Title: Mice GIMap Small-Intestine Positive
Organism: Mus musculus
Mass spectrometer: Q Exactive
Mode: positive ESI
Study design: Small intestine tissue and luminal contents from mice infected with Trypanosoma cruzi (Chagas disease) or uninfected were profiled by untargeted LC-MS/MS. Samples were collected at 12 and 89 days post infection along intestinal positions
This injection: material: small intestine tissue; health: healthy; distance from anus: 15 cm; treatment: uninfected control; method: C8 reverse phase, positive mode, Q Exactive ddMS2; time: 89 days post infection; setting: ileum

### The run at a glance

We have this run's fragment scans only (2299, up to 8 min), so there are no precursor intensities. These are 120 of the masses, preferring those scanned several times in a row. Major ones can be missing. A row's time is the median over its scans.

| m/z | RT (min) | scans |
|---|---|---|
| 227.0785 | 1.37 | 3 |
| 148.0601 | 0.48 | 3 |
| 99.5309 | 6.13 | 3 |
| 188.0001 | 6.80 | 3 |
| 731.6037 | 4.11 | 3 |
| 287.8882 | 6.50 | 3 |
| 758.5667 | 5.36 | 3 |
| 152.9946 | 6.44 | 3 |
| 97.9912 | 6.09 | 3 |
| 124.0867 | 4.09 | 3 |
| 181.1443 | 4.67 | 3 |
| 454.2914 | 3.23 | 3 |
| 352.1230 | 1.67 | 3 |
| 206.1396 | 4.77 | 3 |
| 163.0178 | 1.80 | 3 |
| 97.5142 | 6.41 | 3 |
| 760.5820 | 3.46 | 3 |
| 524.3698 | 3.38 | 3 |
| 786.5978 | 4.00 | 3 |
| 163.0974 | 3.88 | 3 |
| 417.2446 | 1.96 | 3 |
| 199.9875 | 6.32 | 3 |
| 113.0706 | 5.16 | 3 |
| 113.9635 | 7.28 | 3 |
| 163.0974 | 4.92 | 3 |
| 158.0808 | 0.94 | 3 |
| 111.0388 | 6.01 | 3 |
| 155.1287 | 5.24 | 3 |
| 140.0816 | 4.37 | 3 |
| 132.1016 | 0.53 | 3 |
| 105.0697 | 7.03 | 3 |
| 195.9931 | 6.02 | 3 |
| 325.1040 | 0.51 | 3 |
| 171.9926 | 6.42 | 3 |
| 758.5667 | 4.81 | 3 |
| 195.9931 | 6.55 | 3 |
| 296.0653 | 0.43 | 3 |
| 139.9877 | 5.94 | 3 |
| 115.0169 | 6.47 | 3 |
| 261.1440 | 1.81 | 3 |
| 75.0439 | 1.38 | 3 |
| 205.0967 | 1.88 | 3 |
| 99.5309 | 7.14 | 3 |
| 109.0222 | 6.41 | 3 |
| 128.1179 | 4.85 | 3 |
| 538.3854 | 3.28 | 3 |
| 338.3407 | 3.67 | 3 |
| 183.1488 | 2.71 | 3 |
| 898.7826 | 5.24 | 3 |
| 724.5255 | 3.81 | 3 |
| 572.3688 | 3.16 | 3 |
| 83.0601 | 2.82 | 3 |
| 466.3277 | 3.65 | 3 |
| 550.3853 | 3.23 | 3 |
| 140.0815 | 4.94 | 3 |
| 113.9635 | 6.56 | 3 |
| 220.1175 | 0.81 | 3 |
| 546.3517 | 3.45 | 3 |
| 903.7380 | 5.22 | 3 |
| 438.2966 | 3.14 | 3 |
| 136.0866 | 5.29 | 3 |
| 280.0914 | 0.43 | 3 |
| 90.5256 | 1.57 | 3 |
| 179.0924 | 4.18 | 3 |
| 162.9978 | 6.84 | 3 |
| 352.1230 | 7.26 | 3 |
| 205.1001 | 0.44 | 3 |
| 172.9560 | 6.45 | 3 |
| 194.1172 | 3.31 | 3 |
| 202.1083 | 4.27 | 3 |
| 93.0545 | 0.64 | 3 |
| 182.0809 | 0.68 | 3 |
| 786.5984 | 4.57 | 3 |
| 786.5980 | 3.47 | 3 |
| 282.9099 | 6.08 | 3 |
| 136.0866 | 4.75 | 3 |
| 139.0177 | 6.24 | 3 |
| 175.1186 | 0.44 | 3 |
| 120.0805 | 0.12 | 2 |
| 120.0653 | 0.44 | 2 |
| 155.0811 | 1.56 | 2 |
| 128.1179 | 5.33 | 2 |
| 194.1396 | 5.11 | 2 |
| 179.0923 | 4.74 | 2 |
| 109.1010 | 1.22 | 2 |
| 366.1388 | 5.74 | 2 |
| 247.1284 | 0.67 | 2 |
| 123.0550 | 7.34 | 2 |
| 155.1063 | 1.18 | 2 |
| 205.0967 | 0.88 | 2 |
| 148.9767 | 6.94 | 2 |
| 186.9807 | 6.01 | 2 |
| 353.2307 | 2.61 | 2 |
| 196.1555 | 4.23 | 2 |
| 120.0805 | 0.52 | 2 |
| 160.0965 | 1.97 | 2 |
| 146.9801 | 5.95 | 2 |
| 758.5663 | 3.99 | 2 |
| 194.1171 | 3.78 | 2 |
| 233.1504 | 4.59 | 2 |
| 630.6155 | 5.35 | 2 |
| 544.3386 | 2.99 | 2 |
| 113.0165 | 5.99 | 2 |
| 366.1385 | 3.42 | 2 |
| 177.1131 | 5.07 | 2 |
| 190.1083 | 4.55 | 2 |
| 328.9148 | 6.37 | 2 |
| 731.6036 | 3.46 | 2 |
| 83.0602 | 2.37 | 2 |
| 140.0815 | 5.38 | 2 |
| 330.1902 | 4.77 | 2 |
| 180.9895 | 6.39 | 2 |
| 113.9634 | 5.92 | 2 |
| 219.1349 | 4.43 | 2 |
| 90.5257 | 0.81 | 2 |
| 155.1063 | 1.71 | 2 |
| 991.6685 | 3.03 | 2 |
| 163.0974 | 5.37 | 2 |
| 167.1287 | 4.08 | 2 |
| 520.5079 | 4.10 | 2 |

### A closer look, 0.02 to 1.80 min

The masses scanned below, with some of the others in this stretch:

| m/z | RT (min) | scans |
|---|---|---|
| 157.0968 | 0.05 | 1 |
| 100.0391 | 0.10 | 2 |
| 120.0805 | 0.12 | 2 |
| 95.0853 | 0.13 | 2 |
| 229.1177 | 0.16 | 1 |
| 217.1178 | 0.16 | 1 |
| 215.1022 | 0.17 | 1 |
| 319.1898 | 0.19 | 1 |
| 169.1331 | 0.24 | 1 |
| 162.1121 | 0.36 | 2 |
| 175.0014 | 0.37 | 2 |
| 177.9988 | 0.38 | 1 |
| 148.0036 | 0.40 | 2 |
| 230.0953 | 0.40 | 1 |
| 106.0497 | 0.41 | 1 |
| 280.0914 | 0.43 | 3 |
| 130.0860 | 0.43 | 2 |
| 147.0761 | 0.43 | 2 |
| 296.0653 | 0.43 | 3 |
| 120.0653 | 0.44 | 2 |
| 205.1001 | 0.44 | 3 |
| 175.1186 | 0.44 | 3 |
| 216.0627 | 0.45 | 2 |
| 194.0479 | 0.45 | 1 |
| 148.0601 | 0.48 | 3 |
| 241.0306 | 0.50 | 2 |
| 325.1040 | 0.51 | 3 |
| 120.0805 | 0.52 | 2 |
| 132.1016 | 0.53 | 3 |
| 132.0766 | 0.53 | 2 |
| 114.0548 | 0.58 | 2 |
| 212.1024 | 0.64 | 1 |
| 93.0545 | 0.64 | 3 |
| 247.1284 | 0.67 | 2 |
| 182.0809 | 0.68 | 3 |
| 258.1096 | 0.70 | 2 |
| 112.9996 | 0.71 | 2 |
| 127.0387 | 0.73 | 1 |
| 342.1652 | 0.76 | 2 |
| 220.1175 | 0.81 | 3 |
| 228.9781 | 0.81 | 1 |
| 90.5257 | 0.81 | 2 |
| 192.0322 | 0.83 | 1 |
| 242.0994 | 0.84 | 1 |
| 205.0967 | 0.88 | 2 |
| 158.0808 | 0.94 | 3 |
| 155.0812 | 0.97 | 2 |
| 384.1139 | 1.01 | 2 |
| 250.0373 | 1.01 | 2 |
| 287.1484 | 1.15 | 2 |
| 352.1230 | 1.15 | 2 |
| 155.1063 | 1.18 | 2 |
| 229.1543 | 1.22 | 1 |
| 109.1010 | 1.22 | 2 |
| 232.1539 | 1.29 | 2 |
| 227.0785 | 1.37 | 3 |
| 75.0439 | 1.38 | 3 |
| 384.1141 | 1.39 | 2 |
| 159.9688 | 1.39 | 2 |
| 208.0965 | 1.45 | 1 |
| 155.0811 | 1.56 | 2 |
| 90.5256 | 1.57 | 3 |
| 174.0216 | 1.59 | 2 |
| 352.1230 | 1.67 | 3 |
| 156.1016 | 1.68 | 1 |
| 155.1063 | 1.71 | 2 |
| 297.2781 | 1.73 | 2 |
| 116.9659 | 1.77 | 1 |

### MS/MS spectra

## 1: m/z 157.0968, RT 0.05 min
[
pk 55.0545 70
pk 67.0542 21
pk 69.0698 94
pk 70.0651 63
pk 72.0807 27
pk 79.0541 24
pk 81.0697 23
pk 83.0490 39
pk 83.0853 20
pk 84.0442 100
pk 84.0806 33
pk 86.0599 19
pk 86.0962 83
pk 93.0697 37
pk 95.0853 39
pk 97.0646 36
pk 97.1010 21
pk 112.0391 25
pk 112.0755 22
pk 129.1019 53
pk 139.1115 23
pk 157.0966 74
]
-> Ion formula C7H13N2O2+; adduct and structure open. Estimated probability 1.00.
Peaks: m/z 157.0966 C7H13N2O2+ (precursor); m/z 129.1019 C6H13N2O+ (loss of CO); m/z 112.0755 C6H10NO+ (loss of CH3NO); m/z 112.0391 C5H6NO2+ (loss of C2H7N); m/z 97.0646 C6H9O+ (loss of CH4N2O); m/z 86.0962 C5H12N+ (loss of C2HNO2); m/z 86.0599 C4H8NO+ (loss of C3H5NO); m/z 84.0806 C5H10N+ (loss of C2H3NO2); m/z 84.0442 C4H6NO+ (loss of C3H7NO); m/z 83.0853 C6H11+ (loss of CH2N2O2); m/z 83.0490 C5H7O+ (loss of C2H6N2O); m/z 81.0697 C6H9+ (loss of CH4N2O2); m/z 79.0541 C6H7+ (loss of CH6N2O2); m/z 72.0807 C4H10N+ (loss of C3H3NO2); m/z 70.0651 C4H8N+ (loss of C3H5NO2); m/z 69.0698 C5H9+ (loss of C2H4N2O2); m/z 67.0542 C5H7+ (loss of C2H6N2O2); m/z 55.0545 C4H7+ (loss of C3H6N2O2)

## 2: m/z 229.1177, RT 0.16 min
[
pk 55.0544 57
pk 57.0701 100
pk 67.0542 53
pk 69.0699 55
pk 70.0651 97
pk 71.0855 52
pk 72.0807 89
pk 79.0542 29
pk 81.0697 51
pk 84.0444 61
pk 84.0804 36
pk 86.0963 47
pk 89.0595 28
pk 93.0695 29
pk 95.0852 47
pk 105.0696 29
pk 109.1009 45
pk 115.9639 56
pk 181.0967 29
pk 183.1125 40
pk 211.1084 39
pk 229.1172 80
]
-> Ion formula C10H17N2O4+; adduct and structure open. Estimated probability 0.98.
Peaks: m/z 229.1172 C10H17N2O4+ (precursor); m/z 183.1125 C9H15N2O2+ (loss of CH2O2); m/z 181.0967 C9H13N2O2+ (loss of CH4O2); m/z 109.1009 C8H13+ (loss of C2H4N2O4); m/z 105.0696 C8H9+ (loss of C2H8N2O4); m/z 95.0852 C7H11+ (loss of C3H6N2O4); m/z 93.0695 C7H9+ (loss of C3H8N2O4); m/z 89.0595 C4H9O2+ (loss of C6H8N2O2); m/z 86.0963 C5H12N+ (loss of C5H5NO4); m/z 84.0804 C5H10N+ (loss of C5H7NO4); m/z 84.0444 C4H6NO+ (loss of C6H11NO3); m/z 81.0697 C6H9+ (loss of C4H8N2O4); m/z 79.0542 C6H7+ (loss of C4H10N2O4); m/z 72.0807 C4H10N+ (loss of C6H7NO4); m/z 71.0855 C5H11+ (loss of C5H6N2O4); m/z 70.0651 C4H8N+ (loss of C6H9NO4); m/z 69.0699 C5H9+ (loss of C5H8N2O4); m/z 67.0542 C5H7+ (loss of C5H10N2O4); m/z 57.0701 C4H9+ (loss of C6H8N2O4); m/z 55.0544 C4H7+ (loss of C6H10N2O4)

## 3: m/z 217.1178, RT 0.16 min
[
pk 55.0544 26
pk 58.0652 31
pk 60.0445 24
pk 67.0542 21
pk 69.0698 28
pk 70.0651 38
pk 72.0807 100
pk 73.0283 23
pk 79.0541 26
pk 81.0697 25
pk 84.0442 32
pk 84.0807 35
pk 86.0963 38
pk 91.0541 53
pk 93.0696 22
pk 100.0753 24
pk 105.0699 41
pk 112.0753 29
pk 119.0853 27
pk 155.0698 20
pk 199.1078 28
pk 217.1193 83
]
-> Ion formula C9H17N2O4+; adduct and structure open. Estimated probability 0.93.
Peaks: m/z 217.1193 C9H17N2O4+ (precursor); m/z 199.1078 C9H15N2O3+ (loss of H2O); m/z 155.0698 C8H11O3+ (loss of CH6N2O); m/z 112.0753 C6H10NO+ (loss of C3H7NO3); m/z 105.0699 C8H9+; m/z 100.0753 C5H10NO+ (loss of C4H7NO3); m/z 93.0696 C7H9+ (loss of C2H8N2O4); m/z 91.0541 C7H7+; m/z 86.0963 C5H12N+ (loss of C4H5NO4); m/z 84.0807 C5H10N+ (loss of C4H7NO4); m/z 84.0442 C4H6NO+ (loss of C5H11NO3); m/z 81.0697 C6H9+ (loss of C3H8N2O4); m/z 79.0541 C6H7+ (loss of C3H10N2O4); m/z 73.0283 C3H5O2+ (loss of C6H12N2O2); m/z 72.0807 C4H10N+ (loss of C5H7NO4); m/z 70.0651 C4H8N+ (loss of C5H9NO4); m/z 69.0698 C5H9+ (loss of C4H8N2O4); m/z 67.0542 C5H7+ (loss of C4H10N2O4); m/z 60.0445 C2H6NO+ (loss of C7H11NO3); m/z 58.0652 C3H8N+ (loss of C6H9NO4); m/z 55.0544 C4H7+ (loss of C5H10N2O4)

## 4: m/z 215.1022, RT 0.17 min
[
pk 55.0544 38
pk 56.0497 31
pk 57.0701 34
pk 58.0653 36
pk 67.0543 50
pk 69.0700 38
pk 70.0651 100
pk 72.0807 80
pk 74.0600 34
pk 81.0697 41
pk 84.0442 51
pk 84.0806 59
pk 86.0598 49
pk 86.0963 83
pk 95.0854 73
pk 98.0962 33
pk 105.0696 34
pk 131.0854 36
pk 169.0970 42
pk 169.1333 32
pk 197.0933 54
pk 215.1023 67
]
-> Likely formula C9H14N2O4 ([M+H]+, ion C9H15N2O4+). Estimated probability 0.91.
Peaks: m/z 215.1023 C9H15N2O4+ (precursor); m/z 169.0970 C8H13N2O2+ (loss of CH2O2); m/z 105.0696 C8H9+ (loss of CH6N2O4); m/z 98.0962 C6H12N+ (loss of C3H3NO4); m/z 95.0854 C7H11+ (loss of C2H4N2O4); m/z 86.0963 C5H12N+ (loss of C4H3NO4); m/z 86.0598 C4H8NO+ (loss of C5H7NO3); m/z 84.0806 C5H10N+ (loss of C4H5NO4); m/z 84.0442 C4H6NO+ (loss of C5H9NO3); m/z 81.0697 C6H9+ (loss of C3H6N2O4); m/z 74.0600 C3H8NO+ (loss of C6H7NO3); m/z 72.0807 C4H10N+ (loss of C5H5NO4); m/z 70.0651 C4H8N+ (loss of C5H7NO4); m/z 69.0700 C5H9+ (loss of C4H6N2O4); m/z 67.0543 C5H7+ (loss of C4H8N2O4); m/z 58.0653 C3H8N+ (loss of C6H7NO4); m/z 57.0701 C4H9+ (loss of C5H6N2O4); m/z 56.0497 C3H6N+ (loss of C6H9NO4); m/z 55.0544 C4H7+ (loss of C5H8N2O4)

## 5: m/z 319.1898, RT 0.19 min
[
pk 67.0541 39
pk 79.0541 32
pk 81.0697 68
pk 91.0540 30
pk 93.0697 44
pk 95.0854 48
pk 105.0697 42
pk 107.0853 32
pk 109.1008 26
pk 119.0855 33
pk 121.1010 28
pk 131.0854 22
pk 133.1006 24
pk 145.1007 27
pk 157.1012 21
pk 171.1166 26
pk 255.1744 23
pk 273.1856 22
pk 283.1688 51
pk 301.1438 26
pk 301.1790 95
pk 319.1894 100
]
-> Ion formula C19H27O4+; adduct and structure open. Estimated probability 1.00.
Peaks: m/z 319.1894 C19H27O4+ (precursor); m/z 301.1790 C19H25O3+ (loss of H2O); m/z 283.1688 C19H23O2+ (loss of 2 H2O); m/z 255.1744 C18H23O+ (loss of CH2O2 + H2O); m/z 171.1166 C13H15+ (loss of C6H12O4); m/z 157.1012 C12H13+ (loss of C7H14O4); m/z 145.1007 C11H13+ (loss of C8H14O4); m/z 133.1006 C10H13+ (loss of C9H14O4); m/z 131.0854 C10H11+ (loss of C9H16O4); m/z 121.1010 C9H13+ (loss of C10H14O4); m/z 119.0855 C9H11+; m/z 109.1008 C8H13+; m/z 107.0853 C8H11+; m/z 105.0697 C8H9+; m/z 95.0854 C7H11+; m/z 93.0697 C7H9+; m/z 91.0540 C7H7+; m/z 81.0697 C6H9+; m/z 79.0541 C6H7+; m/z 67.0541 C5H7+

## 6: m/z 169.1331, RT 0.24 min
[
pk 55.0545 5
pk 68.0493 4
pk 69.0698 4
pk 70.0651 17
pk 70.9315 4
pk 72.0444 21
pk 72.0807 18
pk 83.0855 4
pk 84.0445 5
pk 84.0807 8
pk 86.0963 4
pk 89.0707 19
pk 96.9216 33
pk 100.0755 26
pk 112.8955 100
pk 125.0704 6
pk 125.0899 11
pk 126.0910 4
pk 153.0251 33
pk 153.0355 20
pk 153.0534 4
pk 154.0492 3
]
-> Ion formula probably C9H17N2O+. Some main peaks are unassigned, so the spectrum may be mixed.

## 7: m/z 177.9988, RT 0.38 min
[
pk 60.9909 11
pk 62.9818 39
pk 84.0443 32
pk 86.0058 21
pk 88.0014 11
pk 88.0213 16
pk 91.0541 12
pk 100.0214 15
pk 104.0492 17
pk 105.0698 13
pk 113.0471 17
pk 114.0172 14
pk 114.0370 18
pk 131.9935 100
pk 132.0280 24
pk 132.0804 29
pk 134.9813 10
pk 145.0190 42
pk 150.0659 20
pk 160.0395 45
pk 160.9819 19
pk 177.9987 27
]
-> Precursor loses CH2O2 to 131.9935.

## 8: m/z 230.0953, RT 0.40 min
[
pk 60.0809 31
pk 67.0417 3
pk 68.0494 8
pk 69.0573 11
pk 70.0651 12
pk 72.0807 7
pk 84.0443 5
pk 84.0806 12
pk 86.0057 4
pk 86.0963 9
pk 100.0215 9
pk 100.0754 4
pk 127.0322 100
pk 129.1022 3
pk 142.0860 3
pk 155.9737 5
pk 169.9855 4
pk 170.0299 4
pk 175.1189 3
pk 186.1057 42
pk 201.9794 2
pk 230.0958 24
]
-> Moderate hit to Ergothioneine, C[N+](C)(C)C(Cc1c[nH]c(=S)[nH]1)C(=O)[O-]; C9H15N3O2S as [M+H]+. The formula is firmer than the structure.
Peaks: m/z 230.0958 C9H16N3O2S+ (precursor); m/z 186.1057 C8H16N3S+ (loss of CO2); m/z 127.0322 C5H7N2S+ (loss of C4H9NO2); m/z 100.0215 C4H6NS+ (loss of C5H10N2O2); m/z 86.0057 C3H4NS+ (loss of C6H12N2O2); m/z 68.0494 C4H6N+ (loss of C5H10N2O2S); m/z 60.0809 C3H10N+ (loss of C6H6N2O2S)

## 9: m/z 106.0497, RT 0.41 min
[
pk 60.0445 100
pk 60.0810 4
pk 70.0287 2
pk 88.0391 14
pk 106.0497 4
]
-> Ion formula C3H8NO3+; adduct and structure open. Estimated probability 1.00. Likely class: Carboxylic acids and derivatives.
Peaks: m/z 106.0497 C3H8NO3+ (precursor); m/z 88.0391 C3H6NO2+ (loss of H2O); m/z 60.0445 C2H6NO+ (loss of CH2O2)

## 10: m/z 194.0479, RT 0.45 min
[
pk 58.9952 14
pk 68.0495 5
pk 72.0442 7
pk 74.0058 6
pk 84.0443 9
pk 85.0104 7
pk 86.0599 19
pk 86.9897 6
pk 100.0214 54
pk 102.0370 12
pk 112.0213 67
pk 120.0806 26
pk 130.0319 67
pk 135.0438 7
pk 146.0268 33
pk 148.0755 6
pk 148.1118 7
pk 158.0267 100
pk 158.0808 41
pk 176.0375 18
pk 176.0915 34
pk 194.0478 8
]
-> Likely formula C6H11NO4S ([M+H]+, ion C6H12NO4S+). Estimated probability 0.93. Likely class: Carboxylic acids and derivatives.
Candidates for C6H11NO4S [M+H]+, with the chance of each: 0.16 2-(1,2-dihydroxyethyl)-1,3-thiazolidine-4-carboxylic acid, O=C(O)C1CSC(C(O)CO)N1; 0.84 none of these
Peaks: m/z 194.0478 C6H12NO4S+ (precursor); m/z 176.0375 C6H10NO3S+ (loss of H2O); m/z 158.0267 C6H8NO2S+ (loss of 2 H2O); m/z 146.0268 C5H8NO2S+ (loss of CH4O2); m/z 130.0319 C5H8NOS+ (loss of CH2O2 + H2O); m/z 112.0213 C5H6NS+; m/z 102.0370 C4H8NS+ (loss of C2H4O4); m/z 100.0214 C4H6NS+ (loss of C2H6O4); m/z 86.9897 C3H3OS+ (loss of C3H9NO3); m/z 86.0599 C4H8NO+ (loss of C2H4O3S); m/z 85.0104 C4H5S+ (loss of C2H7NO4); m/z 84.0443 C4H6NO+ (loss of C2H6O3S); m/z 74.0058 C2H4NS+ (loss of C4H8O4); m/z 72.0442 C3H6NO+ (loss of C3H6O3S); m/z 68.0495 C4H6N+ (loss of C2H6O4S); m/z 58.9952 C2H3S+ (loss of C4H9NO4)

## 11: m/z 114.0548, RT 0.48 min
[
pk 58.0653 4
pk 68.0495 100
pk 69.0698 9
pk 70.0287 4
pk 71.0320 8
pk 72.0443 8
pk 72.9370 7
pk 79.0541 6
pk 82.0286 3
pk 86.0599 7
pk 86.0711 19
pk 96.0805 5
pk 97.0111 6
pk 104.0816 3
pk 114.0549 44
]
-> Ion formula C5H8NO2+; adduct and structure open. Estimated probability 1.00.
Candidates, with the chance of each: 0.35 1-Pyrroline-5-carboxylic acid, O=C(O)C1CCC=N1 as [M+H]+; 0.05 4-hydroxyproline, O=C(O)C1CC(O)CN1 as [M+H-H2O]+; 0.04 Propargylglycine, C#CCC(N)C(=O)O as [M+H]+; 0.03 Acetic acid, 2-(prop-2-ynylamino)-, C#CCNCC(=O)O as [M+H]+; 0.53 none of these
Peaks: m/z 114.0549 C5H8NO2+ (precursor); m/z 86.0599 C4H8NO+ (loss of CO); m/z 72.0443 C3H6NO+ (loss of C2H2O); m/z 68.0495 C4H6N+ (loss of CH2O2)

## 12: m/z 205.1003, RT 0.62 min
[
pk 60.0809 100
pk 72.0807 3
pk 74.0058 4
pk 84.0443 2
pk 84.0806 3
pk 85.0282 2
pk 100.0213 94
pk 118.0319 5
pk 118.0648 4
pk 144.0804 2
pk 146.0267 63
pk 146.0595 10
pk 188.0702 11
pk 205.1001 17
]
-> Ion formula probably C8H17N2O2S+. Estimated probability 0.69.
Candidates for C8H17N2O2S [M]+, with the chance of each: 0.17 C[N+](C)(C)CC1NC(C(=O)O)CS1 (in silico); 0.83 none of these
Peaks: m/z 205.1001 C8H17N2O2S+ (precursor); m/z 146.0267 C5H8NO2S+ (loss of C3H9N); m/z 118.0319 C4H8NOS+ (loss of C4H9NO); m/z 100.0213 C4H6NS+ (loss of C4H11NO2); m/z 74.0058 C2H4NS+ (loss of C6H13NO2); m/z 60.0809 C3H10N+ (loss of C5H7NO2S)

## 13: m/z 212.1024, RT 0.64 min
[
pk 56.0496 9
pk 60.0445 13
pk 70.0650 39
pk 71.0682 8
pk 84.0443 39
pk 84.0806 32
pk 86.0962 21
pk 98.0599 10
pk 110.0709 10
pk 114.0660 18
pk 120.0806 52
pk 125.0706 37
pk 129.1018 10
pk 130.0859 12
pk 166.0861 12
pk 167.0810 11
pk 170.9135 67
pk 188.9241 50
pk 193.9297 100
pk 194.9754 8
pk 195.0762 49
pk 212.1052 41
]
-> Ion formula C9H14N3O3+; adduct and structure open. This scan alone may not settle the call. Estimated probability 0.96.
Peaks: m/z 195.0762 C9H11N2O3+ (loss of NH3); m/z 167.0810 C8H11N2O2+ (loss of CH3NO); m/z 130.0859 C6H12NO2+ (loss of C3H2N2O); m/z 129.1018 C6H13N2O+ (loss of C3HNO2); m/z 125.0706 C6H9N2O+ (loss of C3H5NO2); m/z 120.0806 C8H10N+ (loss of CH4N2O3); m/z 114.0660 C4H8N3O+ (loss of C5H6O2); m/z 110.0709 C5H8N3+ (loss of C4H6O3); m/z 98.0599 C5H8NO+ (loss of C4H6N2O2); m/z 86.0962 C5H12N+ (loss of C4H2N2O3); m/z 84.0806 C5H10N+ (loss of C4H4N2O3); m/z 84.0443 C4H6NO+ (loss of C5H8N2O2); m/z 70.0650 C4H8N+ (loss of C5H6N2O3); m/z 60.0445 C2H6NO+ (loss of C7H8N2O2); m/z 56.0496 C3H6N+ (loss of C6H8N2O3)

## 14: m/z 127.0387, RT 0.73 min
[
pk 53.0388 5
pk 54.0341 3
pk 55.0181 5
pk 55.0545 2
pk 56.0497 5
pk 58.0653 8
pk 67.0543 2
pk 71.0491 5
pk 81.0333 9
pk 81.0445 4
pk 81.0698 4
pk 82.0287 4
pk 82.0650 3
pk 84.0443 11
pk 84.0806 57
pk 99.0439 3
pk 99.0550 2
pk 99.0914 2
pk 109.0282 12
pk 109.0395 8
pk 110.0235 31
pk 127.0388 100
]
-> Precursor loses H2O to 109.0282, CH2O2 to 81.0333. Small ions: 109.0282 C6H5O2+, 82.0287 C4H4NO+, 81.0445 C4H5N2+, 81.0333 C5H5O+, 71.0491 C4H7O+, 55.0181 C3H3O+, 53.0388 C4H5+.

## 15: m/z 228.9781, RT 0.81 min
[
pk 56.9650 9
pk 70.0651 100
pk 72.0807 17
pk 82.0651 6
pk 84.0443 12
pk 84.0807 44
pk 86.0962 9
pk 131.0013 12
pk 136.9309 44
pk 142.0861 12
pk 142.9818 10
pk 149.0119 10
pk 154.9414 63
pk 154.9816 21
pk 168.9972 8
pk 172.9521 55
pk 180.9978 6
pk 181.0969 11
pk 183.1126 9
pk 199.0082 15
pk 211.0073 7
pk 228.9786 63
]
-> Precursor loses HPO3 to 149.0119, H3PO4 to 131.0013.

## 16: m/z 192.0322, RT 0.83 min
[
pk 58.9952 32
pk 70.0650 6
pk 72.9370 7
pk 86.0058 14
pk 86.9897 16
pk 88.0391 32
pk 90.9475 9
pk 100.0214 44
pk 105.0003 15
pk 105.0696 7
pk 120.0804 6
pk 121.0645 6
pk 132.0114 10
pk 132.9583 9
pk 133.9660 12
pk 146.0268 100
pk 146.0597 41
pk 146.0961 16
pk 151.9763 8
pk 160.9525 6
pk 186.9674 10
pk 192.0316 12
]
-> Likely formula C6H9NO4S ([M+H]+, ion C6H10NO4S+). Estimated probability 0.94.
Candidates for C6H9NO4S [M+H]+, with the chance of each: 0.46 2-methyl-1,3-thiazolidine-2,4-dicarboxylic acid, CC1(C(=O)O)NC(C(=O)O)CS1; 0.09 2-(carboxymethyl)-1,3-thiazolidine-4-carboxylic acid, O=C(O)CC1NC(C(=O)O)CS1; 0.06 thiomorpholine-3,5-dicarboxylic acid, O=C(O)C1CSCC(C(=O)O)N1; 0.05 2-methyl-1,3-thiazolidine-2,5-dicarboxylic acid, CC1(C(=O)O)NCC(C(=O)O)S1; 0.34 none of these
Peaks: m/z 192.0316 C6H10NO4S+ (precursor); m/z 146.0268 C5H8NO2S+ (loss of CH2O2); m/z 132.9583 C3HO4S+ (loss of C3H9N); m/z 132.0114 C4H6NO2S+ (loss of C2H4O2); m/z 105.0003 C3H5O2S+ (loss of C3H5NO2); m/z 100.0214 C4H6NS+ (loss of C2H4O4); m/z 88.0391 C3H6NO2+ (loss of C3H4O2S); m/z 86.9897 C3H3OS+ (loss of C3H7NO3); m/z 86.0058 C3H4NS+ (loss of C3H6O4); m/z 70.0650 C4H8N+ (loss of C2H2O4S); m/z 58.9952 C2H3S+ (loss of C4H7NO4)

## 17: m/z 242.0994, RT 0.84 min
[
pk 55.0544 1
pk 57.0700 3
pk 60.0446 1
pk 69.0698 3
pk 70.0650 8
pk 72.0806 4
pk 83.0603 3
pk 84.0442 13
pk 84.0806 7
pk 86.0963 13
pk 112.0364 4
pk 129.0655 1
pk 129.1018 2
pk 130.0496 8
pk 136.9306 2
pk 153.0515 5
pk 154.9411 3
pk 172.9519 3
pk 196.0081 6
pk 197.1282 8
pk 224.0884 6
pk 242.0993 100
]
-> Likely formula C9H17NO5 ([M+Na]+, ion C9H17NNaO5+). Estimated probability 0.96.
Candidates for C9H17NO5 [M+Na]+, with the chance of each: 0.36 pantothenic acid, CC(C)(CO)C(O)C(=O)NCCC(=O)O; 0.04 CC(C)(CO)C(O)C(=O)OCCC(N)=O; 0.60 none of these
Peaks: m/z 242.0993 C9H17NNaO5+ (precursor); m/z 224.0884 C9H15NNaO4+ (loss of H2O); m/z 153.0515 C6H10NaO3+ (loss of C3H7NO2); m/z 130.0496 C5H8NO3+ (loss of C4H9NaO2); m/z 112.0364 C3H7NNaO2+ (loss of C6H10O3); m/z 86.0963 C5H12N+ (loss of C4H5NaO5); m/z 84.0806 C5H10N+ (loss of C4H7NaO5); m/z 84.0442 C4H6NO+ (loss of C5H11NaO4); m/z 72.0806 C4H10N+ (loss of C5H7NaO5); m/z 70.0650 C4H8N+ (loss of C5H9NaO5); m/z 69.0698 C5H9+ (loss of C4H8NNaO5); m/z 60.0446 C2H6NO+ (loss of C7H11NaO4); m/z 57.0700 C4H9+ (loss of C5H8NNaO5); m/z 55.0544 C4H7+ (loss of C5H10NNaO5)

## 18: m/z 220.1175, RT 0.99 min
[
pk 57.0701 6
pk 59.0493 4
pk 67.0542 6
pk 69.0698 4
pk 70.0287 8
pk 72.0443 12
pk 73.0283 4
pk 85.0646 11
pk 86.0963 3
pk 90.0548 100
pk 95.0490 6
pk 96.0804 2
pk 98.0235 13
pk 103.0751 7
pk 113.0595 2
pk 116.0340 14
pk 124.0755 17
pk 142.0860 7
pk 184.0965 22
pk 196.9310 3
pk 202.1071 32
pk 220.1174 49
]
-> Appears at about the same time as scan 17, and together they fit one molecule, C9H17NO5, as [M+Na]+ there and [M+H]+ here. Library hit: pantothenic acid; C9H17NO5; [M+H]+; CC(C)(CO)C(O)C(=O)NCCC(=O)O.
Peaks: m/z 220.1174 C9H18NO5+ (precursor); m/z 202.1071 C9H16NO4+ (loss of H2O); m/z 184.0965 C9H14NO3+ (loss of 2 H2O); m/z 142.0860 C7H12NO2+ (loss of C2H6O3); m/z 124.0755 C7H10NO+; m/z 116.0340 C4H6NO3+ from *C(=O)NCCC(=O)O; m/z 113.0595 C6H9O2+ (loss of C3H9NO3); m/z 103.0751 C5H11O2+ from *C(O)C(C)(C)CO; m/z 98.0235 C4H4NO2+; m/z 96.0804 C6H10N+ (loss of C3H8O5); m/z 95.0490 C6H7O+; m/z 90.0548 C3H8NO2+ (loss of C6H10O3); m/z 86.0963 C5H12N+ (loss of C4H6O5); m/z 85.0646 C5H9O+ (loss of C4H9NO4); m/z 73.0283 C3H5O2+ (loss of C6H13NO3); m/z 72.0443 C3H6NO+ (loss of C6H12O4); m/z 70.0287 C3H4NO+ (loss of C6H14O4); m/z 69.0698 C5H9+ (loss of C4H9NO5); m/z 67.0542 C5H7+ (loss of C4H11NO5); m/z 59.0493 C3H7O+ (loss of C6H11NO4); m/z 57.0701 C4H9+ (loss of C5H9NO5)

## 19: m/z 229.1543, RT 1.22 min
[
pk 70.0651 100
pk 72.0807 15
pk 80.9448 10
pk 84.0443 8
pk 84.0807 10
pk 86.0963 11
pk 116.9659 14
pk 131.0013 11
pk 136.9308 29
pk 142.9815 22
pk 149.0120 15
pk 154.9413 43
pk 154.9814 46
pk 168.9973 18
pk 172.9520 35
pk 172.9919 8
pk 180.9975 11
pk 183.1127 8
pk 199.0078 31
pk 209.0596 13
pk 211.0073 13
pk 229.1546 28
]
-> Ion formula C11H21N2O3+; adduct and structure open. This scan alone may not settle the call. Some main peaks are unassigned, so the spectrum may be mixed.

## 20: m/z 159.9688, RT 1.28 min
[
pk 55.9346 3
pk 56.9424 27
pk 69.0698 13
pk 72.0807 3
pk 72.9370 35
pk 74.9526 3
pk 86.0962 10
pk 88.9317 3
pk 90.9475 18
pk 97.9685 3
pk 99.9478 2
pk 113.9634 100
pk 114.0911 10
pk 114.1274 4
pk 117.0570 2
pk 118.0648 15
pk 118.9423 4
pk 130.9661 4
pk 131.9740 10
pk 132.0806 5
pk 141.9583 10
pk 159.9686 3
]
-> Reads as inorganic or metal-containing ion. Estimated probability 0.80.

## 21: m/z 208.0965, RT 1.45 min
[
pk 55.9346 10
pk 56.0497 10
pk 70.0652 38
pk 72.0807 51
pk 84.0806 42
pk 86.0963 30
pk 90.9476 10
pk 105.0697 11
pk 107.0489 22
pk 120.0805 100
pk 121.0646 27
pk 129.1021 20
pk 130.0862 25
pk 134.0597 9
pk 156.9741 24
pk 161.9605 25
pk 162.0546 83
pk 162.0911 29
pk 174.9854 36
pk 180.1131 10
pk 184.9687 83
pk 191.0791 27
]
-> Ion formula C11H14NO3+; adduct and structure open. Estimated probability 1.00.
Peaks: m/z 162.0911 C10H12NO+ (loss of CH2O2); m/z 162.0546 C9H8NO2+ (loss of C2H6O); m/z 134.0597 C8H8NO+ (loss of C3H6O2); m/z 121.0646 C8H9O+ (loss of C3H5NO2); m/z 120.0805 C8H10N+ (loss of C3H4O3); m/z 107.0489 C7H7O+ (loss of C4H7NO2); m/z 105.0697 C8H9+ (loss of C3H5NO3); m/z 84.0806 C5H10N+ (loss of C6H4O3); m/z 72.0807 C4H10N+ (loss of C7H4O3); m/z 70.0652 C4H8N+ (loss of C7H6O3); m/z 56.0497 C3H6N+ (loss of C8H8O3)

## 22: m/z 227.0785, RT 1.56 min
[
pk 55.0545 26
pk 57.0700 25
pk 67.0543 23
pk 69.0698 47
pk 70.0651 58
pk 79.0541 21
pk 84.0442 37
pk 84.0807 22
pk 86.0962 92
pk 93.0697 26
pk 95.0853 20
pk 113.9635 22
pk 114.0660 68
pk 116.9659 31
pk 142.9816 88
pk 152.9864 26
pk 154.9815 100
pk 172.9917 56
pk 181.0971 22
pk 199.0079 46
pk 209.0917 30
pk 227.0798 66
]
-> Ion formula probably C8H16KN2O3+. Another ion of the same compound would help confirm this.

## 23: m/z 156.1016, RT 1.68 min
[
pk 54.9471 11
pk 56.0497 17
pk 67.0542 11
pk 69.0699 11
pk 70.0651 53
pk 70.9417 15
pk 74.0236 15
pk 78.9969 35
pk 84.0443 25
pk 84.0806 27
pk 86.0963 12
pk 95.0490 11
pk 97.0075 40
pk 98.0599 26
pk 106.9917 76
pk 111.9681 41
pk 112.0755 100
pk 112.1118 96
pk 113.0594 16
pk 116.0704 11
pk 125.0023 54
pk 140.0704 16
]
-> Ion formula C8H14NO2+; adduct and structure open. Estimated probability 0.97.
Candidates for C8H15NO3 [M+H-H2O]+, with the chance of each: 0.05 CC(=O)CC(C)NC(C)C(=O)O; 0.05 N-acetyl-l-leucine, CC(=O)NC(CC(C)C)C(=O)O; 0.90 none of these
Peaks: m/z 140.0704 C7H10NO2+ (loss of CH4); m/z 116.0704 C5H10NO2+ (loss of C3H4); m/z 113.0594 C6H9O2+ (loss of C2H5N); m/z 112.1118 C7H14N+ (loss of CO2); m/z 112.0755 C6H10NO+ (loss of C2H4O); m/z 98.0599 C5H8NO+ (loss of C3H6O); m/z 95.0490 C6H7O+ (loss of C2H7NO); m/z 86.0963 C5H12N+ (loss of C3H2O2); m/z 84.0806 C5H10N+ (loss of C3H4O2); m/z 84.0443 C4H6NO+ (loss of C4H8O); m/z 74.0236 C2H4NO2+ (loss of C6H10); m/z 70.0651 C4H8N+ (loss of C4H6O2); m/z 69.0699 C5H9+ (loss of C3H5NO2); m/z 67.0542 C5H7+ (loss of C3H7NO2); m/z 56.0497 C3H6N+ (loss of C5H8O2)

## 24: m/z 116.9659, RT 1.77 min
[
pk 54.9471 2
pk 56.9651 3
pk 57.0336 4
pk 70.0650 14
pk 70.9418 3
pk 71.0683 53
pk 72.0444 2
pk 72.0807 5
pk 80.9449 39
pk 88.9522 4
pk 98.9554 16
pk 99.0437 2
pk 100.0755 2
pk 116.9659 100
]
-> Precursor loses H2O to 98.9554, 2 H2O to 80.9449.

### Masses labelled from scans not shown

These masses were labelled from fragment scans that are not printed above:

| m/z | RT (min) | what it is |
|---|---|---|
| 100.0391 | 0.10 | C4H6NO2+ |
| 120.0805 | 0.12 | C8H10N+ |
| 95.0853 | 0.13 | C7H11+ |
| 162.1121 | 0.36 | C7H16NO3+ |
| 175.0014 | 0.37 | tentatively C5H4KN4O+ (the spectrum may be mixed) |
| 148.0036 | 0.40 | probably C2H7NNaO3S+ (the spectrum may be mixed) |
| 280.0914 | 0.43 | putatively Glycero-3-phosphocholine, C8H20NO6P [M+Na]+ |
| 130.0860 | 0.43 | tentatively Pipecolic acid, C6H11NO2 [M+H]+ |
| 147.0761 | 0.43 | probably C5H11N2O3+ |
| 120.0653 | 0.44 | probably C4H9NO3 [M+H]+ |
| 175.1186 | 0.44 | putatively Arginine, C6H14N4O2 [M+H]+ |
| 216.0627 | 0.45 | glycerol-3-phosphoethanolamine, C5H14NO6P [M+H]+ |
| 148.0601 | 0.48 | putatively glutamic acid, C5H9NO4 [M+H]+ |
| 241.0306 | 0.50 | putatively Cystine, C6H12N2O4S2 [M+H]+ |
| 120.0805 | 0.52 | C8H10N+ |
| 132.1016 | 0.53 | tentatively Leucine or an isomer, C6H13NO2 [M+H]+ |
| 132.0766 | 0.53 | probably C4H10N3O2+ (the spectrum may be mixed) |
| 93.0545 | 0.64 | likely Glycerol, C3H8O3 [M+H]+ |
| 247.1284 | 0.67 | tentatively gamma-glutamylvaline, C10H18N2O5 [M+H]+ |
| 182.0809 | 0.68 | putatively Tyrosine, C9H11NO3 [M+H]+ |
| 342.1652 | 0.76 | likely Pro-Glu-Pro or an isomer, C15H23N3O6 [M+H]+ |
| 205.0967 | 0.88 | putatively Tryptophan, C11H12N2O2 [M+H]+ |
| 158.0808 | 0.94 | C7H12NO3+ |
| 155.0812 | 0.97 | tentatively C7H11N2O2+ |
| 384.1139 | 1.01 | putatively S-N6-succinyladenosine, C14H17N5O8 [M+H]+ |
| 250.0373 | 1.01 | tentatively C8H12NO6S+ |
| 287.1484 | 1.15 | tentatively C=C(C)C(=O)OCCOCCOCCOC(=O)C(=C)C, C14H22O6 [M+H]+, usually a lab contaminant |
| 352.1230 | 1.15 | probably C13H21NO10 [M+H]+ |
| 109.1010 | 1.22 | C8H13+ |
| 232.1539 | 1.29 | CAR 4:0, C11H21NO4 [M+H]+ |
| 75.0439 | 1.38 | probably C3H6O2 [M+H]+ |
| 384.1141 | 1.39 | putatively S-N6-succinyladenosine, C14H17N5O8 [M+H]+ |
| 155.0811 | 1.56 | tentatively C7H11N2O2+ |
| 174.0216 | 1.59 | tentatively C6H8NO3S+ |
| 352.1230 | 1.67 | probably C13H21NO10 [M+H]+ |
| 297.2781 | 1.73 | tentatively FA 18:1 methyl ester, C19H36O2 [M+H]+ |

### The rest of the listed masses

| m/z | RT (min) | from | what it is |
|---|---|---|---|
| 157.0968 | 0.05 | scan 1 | C7H13N2O2+ |
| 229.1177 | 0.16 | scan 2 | C10H17N2O4+ |
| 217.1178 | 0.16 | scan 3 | C9H17N2O4+ |
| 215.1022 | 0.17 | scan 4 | probably C9H14N2O4 [M+H]+ |
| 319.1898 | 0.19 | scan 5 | C19H27O4+ |
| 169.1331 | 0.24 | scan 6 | tentatively C9H17N2O+ (the spectrum may be mixed) |
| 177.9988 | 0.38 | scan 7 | no label |
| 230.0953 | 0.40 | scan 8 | tentatively Ergothioneine or an isomer, C9H15N3O2S [M+H]+ |
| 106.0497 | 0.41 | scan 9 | C3H8NO3+ |
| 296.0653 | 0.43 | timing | probably [M+K]+ of the molecule that gives 280.0914 (putatively Glycero-3-phosphocholine) |
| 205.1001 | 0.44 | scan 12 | tentatively C8H17N2O2S+ |
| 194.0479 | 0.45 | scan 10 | probably C6H11NO4S [M+H]+ |
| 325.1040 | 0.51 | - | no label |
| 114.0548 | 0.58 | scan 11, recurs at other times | C5H8NO2+ (perhaps background, or a peak's tail) |
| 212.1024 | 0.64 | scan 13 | probably C9H14N3O3+ |
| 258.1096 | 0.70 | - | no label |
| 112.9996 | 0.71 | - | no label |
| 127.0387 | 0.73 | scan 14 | no label |
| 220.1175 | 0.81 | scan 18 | putatively pantothenic acid, C9H17NO5 [M+H]+ |
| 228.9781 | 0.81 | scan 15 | no label |
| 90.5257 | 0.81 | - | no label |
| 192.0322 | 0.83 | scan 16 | probably C6H9NO4S [M+H]+ |
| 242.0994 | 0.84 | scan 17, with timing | probably [M+Na]+ of the molecule that gives 220.1175 (putatively pantothenic acid) |
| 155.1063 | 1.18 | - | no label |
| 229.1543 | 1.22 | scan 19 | probably C11H21N2O3+ (the spectrum may be mixed) |
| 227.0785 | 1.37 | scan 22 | tentatively C8H16KN2O3+ |
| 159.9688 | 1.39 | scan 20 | probably an inorganic or metal-containing ion |
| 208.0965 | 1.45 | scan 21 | C11H14NO3+ |
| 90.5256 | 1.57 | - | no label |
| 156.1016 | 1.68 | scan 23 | C8H14NO2+ |
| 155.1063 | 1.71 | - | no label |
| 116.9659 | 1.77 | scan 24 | no label |

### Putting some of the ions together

- At 0.43 min, 2 masses probably come from one molecule, putatively Glycero-3-phosphocholine (C8H20NO6P): 280.0914 [M+Na]+ and 296.0653 [M+K]+.
- At 0.81 min, 2 masses probably come from one molecule, putatively pantothenic acid (C9H17NO5): 220.1175 [M+H]+ and 242.0994 [M+Na]+.